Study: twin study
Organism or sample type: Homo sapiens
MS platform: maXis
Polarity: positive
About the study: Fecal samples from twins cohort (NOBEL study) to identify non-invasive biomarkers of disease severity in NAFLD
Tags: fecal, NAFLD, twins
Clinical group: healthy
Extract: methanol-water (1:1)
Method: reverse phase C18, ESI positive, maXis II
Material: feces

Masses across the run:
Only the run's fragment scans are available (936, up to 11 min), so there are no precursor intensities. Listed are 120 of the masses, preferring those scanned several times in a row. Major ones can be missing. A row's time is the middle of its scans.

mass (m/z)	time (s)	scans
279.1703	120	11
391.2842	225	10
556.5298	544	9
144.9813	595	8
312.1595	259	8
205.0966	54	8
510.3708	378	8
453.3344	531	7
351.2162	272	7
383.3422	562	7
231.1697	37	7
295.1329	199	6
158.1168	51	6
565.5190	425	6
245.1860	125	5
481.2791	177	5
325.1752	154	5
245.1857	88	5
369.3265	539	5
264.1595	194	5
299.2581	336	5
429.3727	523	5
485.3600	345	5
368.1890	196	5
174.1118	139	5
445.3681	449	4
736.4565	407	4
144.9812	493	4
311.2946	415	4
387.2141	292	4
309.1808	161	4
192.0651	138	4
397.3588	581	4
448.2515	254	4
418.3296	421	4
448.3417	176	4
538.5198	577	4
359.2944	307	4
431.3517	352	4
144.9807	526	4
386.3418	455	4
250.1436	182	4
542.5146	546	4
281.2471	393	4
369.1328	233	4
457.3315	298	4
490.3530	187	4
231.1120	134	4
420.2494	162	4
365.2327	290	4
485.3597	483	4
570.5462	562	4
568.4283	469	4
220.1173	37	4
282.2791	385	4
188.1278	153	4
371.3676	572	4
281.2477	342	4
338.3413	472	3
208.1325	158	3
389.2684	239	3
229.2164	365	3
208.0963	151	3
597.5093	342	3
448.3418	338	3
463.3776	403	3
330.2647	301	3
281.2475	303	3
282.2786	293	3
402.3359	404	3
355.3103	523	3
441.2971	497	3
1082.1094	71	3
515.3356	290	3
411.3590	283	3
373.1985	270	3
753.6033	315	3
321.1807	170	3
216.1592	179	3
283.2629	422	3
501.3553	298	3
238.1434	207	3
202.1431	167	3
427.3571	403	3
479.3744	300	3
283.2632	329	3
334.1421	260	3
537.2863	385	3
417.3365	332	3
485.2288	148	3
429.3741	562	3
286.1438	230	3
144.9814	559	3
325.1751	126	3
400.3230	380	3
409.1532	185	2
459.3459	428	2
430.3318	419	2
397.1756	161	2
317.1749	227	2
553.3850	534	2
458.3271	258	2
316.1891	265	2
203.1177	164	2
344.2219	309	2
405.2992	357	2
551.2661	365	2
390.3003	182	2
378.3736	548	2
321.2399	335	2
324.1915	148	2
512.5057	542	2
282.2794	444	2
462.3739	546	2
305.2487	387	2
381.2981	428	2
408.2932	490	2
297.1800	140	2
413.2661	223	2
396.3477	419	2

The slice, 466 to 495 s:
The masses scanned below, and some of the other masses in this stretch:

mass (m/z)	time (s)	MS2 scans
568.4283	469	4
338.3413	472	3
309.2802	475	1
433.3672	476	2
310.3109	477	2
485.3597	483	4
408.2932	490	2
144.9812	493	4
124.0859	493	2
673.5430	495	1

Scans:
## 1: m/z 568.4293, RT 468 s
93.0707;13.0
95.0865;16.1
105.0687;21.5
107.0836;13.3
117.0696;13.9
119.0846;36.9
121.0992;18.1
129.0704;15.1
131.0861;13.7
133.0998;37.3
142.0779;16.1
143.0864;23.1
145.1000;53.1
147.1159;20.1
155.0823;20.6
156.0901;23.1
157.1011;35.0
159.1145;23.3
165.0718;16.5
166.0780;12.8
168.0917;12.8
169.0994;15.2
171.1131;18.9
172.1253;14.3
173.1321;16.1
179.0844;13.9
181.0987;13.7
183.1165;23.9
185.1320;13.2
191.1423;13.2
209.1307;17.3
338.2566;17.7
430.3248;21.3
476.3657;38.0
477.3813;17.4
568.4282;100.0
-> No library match. No formula scored well. Fragments with one fitting formula: 173.1321 C13H17+, 157.1011 C12H13+, 147.1159 C11H15+, 145.1000 C11H13+, 131.0861 C10H11+, 129.0704 C10H9+, 119.0846 C9H11+, 117.0696 C9H9+.

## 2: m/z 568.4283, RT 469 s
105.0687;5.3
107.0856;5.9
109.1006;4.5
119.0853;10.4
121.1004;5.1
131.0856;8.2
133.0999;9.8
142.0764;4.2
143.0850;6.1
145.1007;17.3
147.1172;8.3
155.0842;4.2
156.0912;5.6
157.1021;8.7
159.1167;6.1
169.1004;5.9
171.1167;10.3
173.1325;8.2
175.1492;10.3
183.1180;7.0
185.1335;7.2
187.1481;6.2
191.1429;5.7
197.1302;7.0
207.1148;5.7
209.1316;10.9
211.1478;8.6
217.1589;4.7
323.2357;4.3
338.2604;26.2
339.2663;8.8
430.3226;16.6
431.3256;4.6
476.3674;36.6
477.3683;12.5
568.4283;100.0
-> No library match. No formula scored well. Fragments with one fitting formula: 173.1325 C13H17+, 171.1167 C13H15+, 169.1004 C13H13+, 159.1167 C12H15+, 147.1172 C11H15+, 145.1007 C11H13+, 143.0850 C11H11+, 131.0856 C10H11+, 121.1004 C9H13+, 119.0853 C9H11+, 109.1006 C8H13+, 107.0856 C8H11+.

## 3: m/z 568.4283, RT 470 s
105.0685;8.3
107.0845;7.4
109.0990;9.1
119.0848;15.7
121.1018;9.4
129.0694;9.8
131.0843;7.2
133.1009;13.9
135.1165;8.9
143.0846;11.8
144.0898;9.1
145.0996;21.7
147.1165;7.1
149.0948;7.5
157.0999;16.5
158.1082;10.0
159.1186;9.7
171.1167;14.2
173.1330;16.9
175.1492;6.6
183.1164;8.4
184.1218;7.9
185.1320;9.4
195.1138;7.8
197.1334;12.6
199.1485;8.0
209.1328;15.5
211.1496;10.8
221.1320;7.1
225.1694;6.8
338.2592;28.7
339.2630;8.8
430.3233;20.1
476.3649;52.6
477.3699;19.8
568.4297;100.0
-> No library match. No formula scored well. Fragments with one fitting formula: 173.1330 C13H17+, 171.1167 C13H15+, 147.1165 C11H15+, 143.0846 C11H11+, 135.1165 C10H15+, 133.1009 C10H13+, 129.0694 C10H9+, 121.1018 C9H13+, 119.0848 C9H11+, 107.0845 C8H11+.

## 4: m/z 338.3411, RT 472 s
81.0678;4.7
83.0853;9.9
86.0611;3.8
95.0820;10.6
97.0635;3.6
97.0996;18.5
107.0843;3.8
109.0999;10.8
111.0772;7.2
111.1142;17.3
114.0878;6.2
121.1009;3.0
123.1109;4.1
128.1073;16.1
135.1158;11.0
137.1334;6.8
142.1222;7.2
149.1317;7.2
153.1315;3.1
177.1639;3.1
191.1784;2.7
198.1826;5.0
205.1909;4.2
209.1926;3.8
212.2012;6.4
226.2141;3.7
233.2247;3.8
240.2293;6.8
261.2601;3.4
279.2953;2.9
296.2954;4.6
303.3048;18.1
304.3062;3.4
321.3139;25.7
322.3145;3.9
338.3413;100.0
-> Likely formula C22H43NO ([M+H]+, ion C22H44NO+).
Peak assignments:
338.3413: C22H44NO+ (precursor)
321.3139: C22H41O+
303.3048: C22H39+
296.2954: C19H38NO+
212.2012: C13H26NO+
177.1639: C13H21+
149.1317: C11H17+
142.1222: C8H16NO+
135.1158: C10H15+
128.1073: C7H14NO+
121.1009: C9H13+
109.0999: C8H13+
107.0843: C8H11+
97.0635: C6H9O+
83.0853: C6H11+

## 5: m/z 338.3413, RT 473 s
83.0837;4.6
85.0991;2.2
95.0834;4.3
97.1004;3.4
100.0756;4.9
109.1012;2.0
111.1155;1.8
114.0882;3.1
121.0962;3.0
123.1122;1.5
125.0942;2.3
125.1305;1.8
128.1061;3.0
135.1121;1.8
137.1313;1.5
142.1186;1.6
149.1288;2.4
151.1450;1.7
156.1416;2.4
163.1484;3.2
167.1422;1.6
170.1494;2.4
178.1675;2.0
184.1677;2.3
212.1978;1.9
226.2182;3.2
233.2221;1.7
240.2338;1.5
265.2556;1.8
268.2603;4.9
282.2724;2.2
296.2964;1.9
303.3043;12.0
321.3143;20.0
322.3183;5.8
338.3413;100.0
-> A weak lead: FA 22:1 amide, C22H43NO, [M+H]+. This scan alone may not settle the call.
Peak assignments:
338.3413: C22H44NO+ (precursor)
321.3143: C22H41O+
303.3043: C22H39+
184.1677: C11H22NO+
167.1422: C11H19O+
163.1484: C12H19+
137.1313: C10H17+
128.1061: C7H14NO+
111.1155: C8H15+
109.1012: C8H13+
100.0756: C5H10NO+
97.1004: C7H13+

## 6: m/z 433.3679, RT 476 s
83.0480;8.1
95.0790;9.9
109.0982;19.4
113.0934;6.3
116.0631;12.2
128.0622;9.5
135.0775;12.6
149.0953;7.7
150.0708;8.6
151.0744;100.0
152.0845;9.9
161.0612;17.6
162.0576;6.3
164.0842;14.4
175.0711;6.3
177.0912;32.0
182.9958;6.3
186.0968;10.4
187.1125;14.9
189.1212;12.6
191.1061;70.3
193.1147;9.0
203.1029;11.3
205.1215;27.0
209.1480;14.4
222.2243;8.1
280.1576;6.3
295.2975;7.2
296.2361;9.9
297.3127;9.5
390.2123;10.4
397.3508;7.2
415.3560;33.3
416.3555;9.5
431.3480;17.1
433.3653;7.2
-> Tentative composition C28H49O3+.
Peak assignments:
433.3653: C28H49O3+ (precursor)
415.3560: C28H47O2+
297.3127: C20H41O+
295.2975: C20H39O+
205.1215: C13H17O2+
191.1061: C12H15O2+
177.0912: C11H13O2+
151.0744: C9H11O2+
149.0953: C10H13O+
83.0480: C5H7O+

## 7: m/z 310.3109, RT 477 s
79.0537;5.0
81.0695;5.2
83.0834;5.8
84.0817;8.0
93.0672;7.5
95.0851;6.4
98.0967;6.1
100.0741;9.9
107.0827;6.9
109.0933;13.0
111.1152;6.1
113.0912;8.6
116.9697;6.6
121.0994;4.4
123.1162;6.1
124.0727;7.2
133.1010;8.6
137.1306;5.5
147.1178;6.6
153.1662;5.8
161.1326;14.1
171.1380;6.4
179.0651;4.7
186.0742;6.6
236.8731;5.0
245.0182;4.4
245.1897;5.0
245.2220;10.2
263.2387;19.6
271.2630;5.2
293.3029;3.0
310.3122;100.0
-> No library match. No formula scored well. Fragments with one fitting formula: 123.1162 C9H15+, 98.0967 C6H12N+, 95.0851 C7H11+, 81.0695 C6H9+, 79.0537 C6H7+.

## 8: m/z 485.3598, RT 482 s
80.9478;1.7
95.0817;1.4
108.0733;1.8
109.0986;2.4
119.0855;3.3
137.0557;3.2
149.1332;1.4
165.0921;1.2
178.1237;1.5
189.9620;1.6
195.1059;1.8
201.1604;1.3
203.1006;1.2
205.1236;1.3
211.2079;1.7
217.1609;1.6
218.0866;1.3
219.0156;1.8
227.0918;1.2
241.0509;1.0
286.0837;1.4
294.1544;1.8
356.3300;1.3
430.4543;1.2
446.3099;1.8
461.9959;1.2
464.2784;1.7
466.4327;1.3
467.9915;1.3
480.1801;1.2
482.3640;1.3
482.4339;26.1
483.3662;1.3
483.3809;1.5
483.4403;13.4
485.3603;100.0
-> Tentative composition C29H50NaO4+. Another ion of the same compound would help confirm this.

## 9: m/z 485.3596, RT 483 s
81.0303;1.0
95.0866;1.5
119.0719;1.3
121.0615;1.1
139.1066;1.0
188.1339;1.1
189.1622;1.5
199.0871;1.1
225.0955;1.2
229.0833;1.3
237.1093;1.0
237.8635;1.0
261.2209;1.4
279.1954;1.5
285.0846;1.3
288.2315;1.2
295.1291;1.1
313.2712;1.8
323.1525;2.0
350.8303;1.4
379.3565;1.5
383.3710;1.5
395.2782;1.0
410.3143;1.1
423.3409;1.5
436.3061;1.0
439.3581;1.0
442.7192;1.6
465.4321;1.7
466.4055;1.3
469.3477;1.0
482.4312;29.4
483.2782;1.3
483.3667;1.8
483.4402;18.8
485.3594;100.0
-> The ion is C29H50NaO4+. Another ion of the same compound would help confirm this.

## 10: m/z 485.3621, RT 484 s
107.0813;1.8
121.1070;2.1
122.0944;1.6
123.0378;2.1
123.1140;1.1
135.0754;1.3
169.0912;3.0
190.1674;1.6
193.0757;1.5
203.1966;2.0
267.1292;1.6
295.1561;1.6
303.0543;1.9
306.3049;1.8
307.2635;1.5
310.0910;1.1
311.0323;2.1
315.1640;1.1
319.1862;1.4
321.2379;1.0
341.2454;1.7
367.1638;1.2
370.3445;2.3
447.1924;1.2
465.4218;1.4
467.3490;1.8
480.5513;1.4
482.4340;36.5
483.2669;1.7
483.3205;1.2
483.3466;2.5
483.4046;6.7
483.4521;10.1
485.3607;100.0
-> Tentative composition C31H49O4+.

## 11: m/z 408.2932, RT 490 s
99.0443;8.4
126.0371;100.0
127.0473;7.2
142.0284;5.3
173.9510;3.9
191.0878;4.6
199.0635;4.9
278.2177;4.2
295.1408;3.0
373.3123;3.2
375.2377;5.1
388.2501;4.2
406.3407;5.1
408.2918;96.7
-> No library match. Formula candidates: C24H42NO2S+, score 0.50. Top candidate: [M+H]+ of C24H41NO2S. Assuming C24H42NO2S+: assigned ions: 191.0878 C12H15S+, 126.0371 C6H8NS+, 99.0443 C5H7O2+.

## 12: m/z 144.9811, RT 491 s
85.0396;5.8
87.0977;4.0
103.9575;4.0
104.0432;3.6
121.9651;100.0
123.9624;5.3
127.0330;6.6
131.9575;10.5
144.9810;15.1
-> Tentative composition C2H7ClO3P+. This scan alone may not settle the call. Much of the strong signal is not assigned to this ion.

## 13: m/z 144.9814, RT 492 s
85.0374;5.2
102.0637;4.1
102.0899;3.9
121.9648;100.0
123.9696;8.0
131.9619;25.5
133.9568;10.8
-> Reads as inorganic or metal-containing ion.

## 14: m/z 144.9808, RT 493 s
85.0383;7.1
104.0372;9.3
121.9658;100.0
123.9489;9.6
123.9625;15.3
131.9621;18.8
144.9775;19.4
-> Reads as inorganic or metal-containing ion.

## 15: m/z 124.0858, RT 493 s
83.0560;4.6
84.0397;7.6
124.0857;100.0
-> Tentative composition C6H10N3+. This scan alone may not settle the call.

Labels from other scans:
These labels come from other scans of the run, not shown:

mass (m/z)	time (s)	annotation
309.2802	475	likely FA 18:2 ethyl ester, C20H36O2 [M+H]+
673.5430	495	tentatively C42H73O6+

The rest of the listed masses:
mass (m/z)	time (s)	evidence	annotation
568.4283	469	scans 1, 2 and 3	unlabelled
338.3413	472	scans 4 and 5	tentatively FA 22:1 amide, C22H43NO [M+H]+, usually a lab contaminant
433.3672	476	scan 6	tentatively C28H49O3+
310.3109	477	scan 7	unlabelled
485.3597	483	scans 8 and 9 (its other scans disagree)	tentatively C29H50NaO4+
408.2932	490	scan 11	unlabelled
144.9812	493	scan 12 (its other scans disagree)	tentatively C2H7ClO3P+ (the spectrum may be mixed)
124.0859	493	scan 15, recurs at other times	tentatively C6H10N3+ (perhaps background, or a peak's tail)